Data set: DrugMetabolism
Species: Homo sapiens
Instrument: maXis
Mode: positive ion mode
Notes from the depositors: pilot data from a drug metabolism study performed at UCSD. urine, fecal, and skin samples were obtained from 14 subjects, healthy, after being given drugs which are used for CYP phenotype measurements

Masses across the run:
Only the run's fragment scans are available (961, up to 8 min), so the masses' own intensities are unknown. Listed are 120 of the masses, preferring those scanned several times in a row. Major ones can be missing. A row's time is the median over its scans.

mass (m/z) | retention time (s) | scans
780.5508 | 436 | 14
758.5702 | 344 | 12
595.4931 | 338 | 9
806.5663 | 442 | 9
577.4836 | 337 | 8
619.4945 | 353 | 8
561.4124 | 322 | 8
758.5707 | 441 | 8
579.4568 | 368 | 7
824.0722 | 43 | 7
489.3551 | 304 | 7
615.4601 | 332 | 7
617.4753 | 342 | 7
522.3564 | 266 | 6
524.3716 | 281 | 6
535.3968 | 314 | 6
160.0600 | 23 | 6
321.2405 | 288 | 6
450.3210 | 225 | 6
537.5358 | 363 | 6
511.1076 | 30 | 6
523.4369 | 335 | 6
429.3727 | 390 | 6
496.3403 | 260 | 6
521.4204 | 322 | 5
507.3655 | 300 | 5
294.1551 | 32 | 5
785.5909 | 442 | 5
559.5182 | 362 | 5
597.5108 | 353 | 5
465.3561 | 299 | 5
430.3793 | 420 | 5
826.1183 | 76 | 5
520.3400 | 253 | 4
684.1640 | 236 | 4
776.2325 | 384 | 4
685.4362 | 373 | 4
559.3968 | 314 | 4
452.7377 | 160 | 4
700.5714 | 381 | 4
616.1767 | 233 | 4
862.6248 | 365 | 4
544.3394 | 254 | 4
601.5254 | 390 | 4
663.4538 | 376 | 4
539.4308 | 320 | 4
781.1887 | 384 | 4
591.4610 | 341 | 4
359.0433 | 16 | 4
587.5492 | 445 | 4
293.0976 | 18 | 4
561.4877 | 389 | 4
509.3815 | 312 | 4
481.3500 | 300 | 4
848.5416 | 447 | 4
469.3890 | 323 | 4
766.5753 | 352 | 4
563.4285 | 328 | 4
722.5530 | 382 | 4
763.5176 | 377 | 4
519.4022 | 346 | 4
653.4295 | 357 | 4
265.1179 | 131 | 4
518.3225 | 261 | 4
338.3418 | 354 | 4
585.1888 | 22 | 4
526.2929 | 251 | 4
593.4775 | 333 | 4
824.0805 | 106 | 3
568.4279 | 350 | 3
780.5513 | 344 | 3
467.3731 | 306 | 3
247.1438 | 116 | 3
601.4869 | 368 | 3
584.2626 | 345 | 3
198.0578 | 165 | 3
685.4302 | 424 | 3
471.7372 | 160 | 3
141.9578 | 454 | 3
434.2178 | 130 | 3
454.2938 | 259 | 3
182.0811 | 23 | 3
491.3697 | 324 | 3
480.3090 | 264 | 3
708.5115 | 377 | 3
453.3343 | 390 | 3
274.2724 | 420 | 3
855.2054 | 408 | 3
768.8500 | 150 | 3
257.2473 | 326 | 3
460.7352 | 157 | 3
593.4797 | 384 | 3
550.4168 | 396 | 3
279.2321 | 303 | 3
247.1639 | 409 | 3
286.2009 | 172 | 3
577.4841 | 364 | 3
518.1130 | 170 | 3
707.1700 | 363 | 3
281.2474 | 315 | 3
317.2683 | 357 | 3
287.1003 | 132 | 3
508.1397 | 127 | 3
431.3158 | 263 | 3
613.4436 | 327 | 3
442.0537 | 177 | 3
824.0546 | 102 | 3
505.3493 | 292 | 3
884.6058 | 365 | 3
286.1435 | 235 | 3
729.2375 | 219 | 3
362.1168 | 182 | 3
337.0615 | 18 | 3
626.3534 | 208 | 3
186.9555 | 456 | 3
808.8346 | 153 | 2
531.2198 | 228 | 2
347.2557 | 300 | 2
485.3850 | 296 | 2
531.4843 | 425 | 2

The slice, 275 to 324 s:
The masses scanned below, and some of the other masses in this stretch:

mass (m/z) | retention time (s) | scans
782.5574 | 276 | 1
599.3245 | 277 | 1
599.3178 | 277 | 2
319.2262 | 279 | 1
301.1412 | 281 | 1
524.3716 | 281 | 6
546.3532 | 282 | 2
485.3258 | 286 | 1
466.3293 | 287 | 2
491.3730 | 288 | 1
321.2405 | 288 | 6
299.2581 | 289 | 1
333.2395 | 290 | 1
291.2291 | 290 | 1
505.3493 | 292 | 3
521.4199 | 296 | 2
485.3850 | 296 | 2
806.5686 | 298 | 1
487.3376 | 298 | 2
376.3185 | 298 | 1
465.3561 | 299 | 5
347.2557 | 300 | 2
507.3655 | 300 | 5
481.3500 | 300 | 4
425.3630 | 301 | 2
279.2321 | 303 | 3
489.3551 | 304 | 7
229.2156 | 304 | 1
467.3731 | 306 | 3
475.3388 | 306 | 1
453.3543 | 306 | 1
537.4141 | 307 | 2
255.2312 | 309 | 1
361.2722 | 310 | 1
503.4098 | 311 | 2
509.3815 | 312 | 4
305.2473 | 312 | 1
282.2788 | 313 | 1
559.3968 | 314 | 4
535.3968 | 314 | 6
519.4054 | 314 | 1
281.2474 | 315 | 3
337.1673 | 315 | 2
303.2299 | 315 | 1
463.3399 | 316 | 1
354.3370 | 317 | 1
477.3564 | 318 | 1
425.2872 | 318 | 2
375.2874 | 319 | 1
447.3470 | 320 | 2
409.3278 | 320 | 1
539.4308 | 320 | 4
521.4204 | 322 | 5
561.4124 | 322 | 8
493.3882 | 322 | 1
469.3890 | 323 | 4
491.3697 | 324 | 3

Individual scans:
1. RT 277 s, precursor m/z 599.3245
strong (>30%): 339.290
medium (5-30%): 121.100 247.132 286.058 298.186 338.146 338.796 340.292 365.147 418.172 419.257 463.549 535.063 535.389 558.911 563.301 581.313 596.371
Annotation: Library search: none. No confident formula. Neutral losses: H2O to 581.313, 2 H2O to 563.301. Fragments with one fitting formula: 121.100 C9H13+.

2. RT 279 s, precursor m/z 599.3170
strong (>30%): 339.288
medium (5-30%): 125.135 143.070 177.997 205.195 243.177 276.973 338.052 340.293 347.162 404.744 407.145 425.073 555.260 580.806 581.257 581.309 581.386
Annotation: Tentatively the lipid LPI 18:1 (C27H51O12P, [M+H]+). Estimated probability 0.62.
Fragment ions: 143.070: C7H11O3+; 205.195: C15H25+; 276.973: C8H6O9P+; 339.288: C21H39O3+; 347.162: C16H28O6P+; 581.309: C27H50O11P+ (H2O lost)

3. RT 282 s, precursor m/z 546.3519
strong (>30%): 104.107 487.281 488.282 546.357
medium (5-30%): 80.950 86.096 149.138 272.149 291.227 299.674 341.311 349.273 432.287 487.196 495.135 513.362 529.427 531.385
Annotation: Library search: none. No confident formula. Fragments with one fitting formula: 104.107 C5H14NO+, 86.096 C5H12N+.

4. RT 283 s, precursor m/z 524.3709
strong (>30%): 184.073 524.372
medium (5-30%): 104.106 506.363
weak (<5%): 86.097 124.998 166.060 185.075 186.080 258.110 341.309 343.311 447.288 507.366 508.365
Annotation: Level 3: LPC 18:0 | C26H54NO7P | [M+H]+.
Fragment ions: 184.073: C5H15NO4P+; 524.372: C26H55NO7P+ (precursor)

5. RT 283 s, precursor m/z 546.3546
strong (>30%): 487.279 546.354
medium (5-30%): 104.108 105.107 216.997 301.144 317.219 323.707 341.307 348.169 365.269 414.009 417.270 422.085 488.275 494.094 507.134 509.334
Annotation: Appears at about the same time as scan 4, and together they fit one molecule, C26H54NO7P, as [M+H]+ there and [M+Na]+ here. So this ion is probably C26H54NNaO7P+.
Fragment ions: 341.307: C24H39N+•; 487.279: C23H45NaO7P+ (C3H9N lost); 488.275: C22H44NNaO7P+ (C4H10 lost); 546.354: C26H54NNaO7P+ (precursor)

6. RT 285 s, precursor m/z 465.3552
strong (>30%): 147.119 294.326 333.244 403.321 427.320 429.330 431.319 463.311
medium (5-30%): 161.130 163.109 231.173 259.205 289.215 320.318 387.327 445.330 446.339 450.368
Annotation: Best ion formula, uncertain: C28H49O5+. A better scan would help confirm this.

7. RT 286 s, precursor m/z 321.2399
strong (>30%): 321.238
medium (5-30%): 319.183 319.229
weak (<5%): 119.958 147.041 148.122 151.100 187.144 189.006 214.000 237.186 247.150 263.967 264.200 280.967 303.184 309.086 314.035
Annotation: Ion formula C18H34NaO3+; adduct and structure open. Another ion of the same compound would help confirm this.

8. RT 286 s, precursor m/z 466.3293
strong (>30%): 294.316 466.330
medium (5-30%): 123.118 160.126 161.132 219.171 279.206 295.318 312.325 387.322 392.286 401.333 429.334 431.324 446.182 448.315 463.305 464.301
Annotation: Best ion formula, uncertain: C23H49NO6P+.

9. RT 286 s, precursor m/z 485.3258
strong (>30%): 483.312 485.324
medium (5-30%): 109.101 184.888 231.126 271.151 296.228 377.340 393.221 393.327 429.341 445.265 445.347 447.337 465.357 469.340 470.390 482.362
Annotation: Best ion formula, uncertain: C30H45O5+.

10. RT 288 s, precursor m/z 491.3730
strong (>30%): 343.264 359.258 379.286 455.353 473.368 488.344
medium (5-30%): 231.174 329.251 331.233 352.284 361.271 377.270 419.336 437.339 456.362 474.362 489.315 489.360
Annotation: Ion formula C30H51O5+; adduct and structure open.

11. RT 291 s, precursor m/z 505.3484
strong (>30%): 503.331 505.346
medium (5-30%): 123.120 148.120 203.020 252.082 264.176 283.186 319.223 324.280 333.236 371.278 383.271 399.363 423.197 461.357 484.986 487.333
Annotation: Best ion formula, uncertain: C28H50NaO6+. A better scan would help confirm this.

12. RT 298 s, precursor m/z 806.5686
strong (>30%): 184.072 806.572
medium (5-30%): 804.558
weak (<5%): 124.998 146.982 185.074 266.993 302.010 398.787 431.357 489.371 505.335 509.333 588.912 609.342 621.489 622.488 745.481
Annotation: C46H81NO8P+; most likely C46H80NO8P as [M+H]+. No structure assigned. Estimated probability 0.91. Class: Glycerophospholipids.
Fragment ions: 184.072: C5H15NO4P+; 806.572: C46H81NO8P+ (precursor)

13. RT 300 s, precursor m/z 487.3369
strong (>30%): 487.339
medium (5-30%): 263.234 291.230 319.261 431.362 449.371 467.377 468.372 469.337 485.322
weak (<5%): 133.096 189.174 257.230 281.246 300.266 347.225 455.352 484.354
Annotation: Best ion formula, uncertain: C28H48NaO5+. Another ion of the same compound would help confirm this.

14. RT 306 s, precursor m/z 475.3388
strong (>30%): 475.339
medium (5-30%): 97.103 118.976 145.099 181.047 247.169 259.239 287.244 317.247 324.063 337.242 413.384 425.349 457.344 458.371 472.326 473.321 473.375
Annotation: Best ion formula, uncertain: C27H48NaO5+. Another ion of the same compound would help confirm this.

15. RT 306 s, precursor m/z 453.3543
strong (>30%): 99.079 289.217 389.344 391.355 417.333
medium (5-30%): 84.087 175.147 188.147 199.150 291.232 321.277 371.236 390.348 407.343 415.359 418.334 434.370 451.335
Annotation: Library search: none. No confident formula. Neutral losses: 2 H2O to 417.333.

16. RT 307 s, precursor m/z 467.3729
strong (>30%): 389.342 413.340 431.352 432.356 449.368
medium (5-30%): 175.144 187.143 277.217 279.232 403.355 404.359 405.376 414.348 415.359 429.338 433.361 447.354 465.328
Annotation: Best ion formula, uncertain: C28H51O5+.

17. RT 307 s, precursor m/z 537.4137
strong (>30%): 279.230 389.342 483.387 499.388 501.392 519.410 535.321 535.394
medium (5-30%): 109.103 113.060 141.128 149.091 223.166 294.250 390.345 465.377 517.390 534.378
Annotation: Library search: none. No confident formula. Neutral losses: 2 H2O to 501.392. Fragments with one fitting formula: 149.091 C5H13N2O3+, 141.128 C9H17O+, 113.060 C6H9O2+.

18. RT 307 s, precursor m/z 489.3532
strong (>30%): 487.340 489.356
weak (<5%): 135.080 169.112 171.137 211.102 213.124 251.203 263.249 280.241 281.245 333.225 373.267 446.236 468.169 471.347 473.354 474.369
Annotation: Best ion formula, uncertain: C28H50NaO5+. Another ion of the same compound would help confirm this.

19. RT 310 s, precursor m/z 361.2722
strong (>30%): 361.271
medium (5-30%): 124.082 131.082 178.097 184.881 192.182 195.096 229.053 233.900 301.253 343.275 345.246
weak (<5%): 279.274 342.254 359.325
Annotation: Best ion formula, uncertain: C23H37O3+. May be an in-source fragment.

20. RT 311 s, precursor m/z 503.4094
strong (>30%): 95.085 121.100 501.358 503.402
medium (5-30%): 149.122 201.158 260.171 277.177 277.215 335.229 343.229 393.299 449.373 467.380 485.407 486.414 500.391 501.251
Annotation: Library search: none. No confident formula. Fragments with one fitting formula: 95.085 C7H11+.

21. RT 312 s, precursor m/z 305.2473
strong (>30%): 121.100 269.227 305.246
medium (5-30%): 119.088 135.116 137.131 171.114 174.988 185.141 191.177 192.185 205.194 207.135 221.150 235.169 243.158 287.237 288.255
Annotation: Ion formula C20H33O2+; adduct and structure open.

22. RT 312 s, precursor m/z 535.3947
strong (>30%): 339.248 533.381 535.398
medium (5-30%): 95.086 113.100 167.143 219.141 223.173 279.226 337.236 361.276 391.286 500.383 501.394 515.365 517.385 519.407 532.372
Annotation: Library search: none. No confident formula. Fragments with one fitting formula: 167.143 C11H19O+, 95.086 C7H11+.

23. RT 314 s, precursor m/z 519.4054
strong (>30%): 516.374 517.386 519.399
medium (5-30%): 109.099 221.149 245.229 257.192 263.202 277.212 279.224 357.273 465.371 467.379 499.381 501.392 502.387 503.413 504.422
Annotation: Best ion formula, uncertain: C32H55O5+. A better scan would help confirm this.

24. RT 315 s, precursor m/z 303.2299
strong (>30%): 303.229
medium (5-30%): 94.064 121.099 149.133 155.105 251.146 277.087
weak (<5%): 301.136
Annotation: Ion formula C18H32NaO2+; adduct and structure open. Another ion of the same compound would help confirm this.

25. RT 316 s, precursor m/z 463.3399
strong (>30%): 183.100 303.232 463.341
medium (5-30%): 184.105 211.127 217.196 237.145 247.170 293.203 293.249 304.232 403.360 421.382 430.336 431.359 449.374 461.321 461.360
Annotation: Best ion formula, uncertain: C28H47O5+. A better scan would help confirm this.

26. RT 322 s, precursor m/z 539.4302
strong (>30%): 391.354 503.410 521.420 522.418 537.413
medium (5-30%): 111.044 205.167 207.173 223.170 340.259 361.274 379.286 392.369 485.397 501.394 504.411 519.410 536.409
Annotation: Best ion formula, uncertain: C32H59O6+. A better scan would help confirm this.

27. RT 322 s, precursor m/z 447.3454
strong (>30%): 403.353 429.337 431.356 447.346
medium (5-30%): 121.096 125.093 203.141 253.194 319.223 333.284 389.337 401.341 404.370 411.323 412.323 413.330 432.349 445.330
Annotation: Best ion formula, uncertain: C28H47O4+.

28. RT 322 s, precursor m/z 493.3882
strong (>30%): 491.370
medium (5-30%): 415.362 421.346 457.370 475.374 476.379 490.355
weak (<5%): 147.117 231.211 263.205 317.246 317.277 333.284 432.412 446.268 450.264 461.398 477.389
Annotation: Best ion formula, uncertain: C30H53O5+.

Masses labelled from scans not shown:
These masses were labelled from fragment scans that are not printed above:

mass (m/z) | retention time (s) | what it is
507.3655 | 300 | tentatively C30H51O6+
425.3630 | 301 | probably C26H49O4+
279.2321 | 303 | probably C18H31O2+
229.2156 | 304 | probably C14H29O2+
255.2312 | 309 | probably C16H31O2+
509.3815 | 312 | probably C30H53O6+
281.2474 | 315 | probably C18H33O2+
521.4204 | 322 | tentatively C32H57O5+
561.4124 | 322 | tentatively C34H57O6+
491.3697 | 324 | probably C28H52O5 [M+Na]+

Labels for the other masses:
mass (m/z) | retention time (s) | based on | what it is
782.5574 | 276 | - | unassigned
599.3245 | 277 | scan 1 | unassigned
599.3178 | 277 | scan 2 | tentatively LPI 18:1, C27H51O12P [M+H]+
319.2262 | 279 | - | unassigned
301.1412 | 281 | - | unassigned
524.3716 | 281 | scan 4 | LPC 18:0, C26H54NO7P [M+H]+
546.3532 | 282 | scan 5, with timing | probably [M+Na]+ of the molecule that gives 524.3716 (LPC 18:0)
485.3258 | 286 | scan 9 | tentatively C30H45O5+
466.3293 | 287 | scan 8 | tentatively C23H49NO6P+
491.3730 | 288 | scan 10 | probably C30H51O5+
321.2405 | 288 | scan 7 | probably C18H34NaO3+
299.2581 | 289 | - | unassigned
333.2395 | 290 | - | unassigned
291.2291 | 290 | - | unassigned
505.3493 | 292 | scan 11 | tentatively C28H50NaO6+
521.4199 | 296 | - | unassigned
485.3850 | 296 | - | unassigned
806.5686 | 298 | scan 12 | probably C46H80NO8P [M+H]+
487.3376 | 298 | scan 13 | tentatively C28H48NaO5+
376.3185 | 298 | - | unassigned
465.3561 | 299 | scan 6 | tentatively C28H49O5+
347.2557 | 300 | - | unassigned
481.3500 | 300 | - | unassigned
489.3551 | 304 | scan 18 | tentatively C28H50NaO5+
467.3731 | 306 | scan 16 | tentatively C28H51O5+
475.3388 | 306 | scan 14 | tentatively C27H48NaO5+
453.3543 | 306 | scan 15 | unassigned
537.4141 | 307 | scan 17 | unassigned
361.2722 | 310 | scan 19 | tentatively C23H37O3+
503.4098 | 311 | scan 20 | unassigned
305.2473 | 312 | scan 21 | probably C20H33O2+
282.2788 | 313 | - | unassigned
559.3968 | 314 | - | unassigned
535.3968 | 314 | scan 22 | unassigned
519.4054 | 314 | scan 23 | tentatively C32H55O5+
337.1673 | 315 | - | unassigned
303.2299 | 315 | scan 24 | probably C18H32NaO2+
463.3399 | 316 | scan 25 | tentatively C28H47O5+
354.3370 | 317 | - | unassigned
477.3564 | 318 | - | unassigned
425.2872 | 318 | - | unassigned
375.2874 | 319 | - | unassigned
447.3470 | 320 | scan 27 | tentatively C28H47O4+
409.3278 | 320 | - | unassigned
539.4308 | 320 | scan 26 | tentatively C32H59O6+
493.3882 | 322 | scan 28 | tentatively C30H53O5+
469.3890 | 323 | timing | probably [M+H]+ of the molecule that gives 491.3697 (C28H52O5)

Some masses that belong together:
- At 281 s, 2 masses probably come from one molecule, LPC 18:0 (C26H54NO7P): 524.3716 [M+H]+ and 546.3532 [M+Na]+.
- At 324 s, 2 masses probably come from one molecule, C28H52O5: 491.3697 [M+Na]+ and 469.3890 [M+H]+.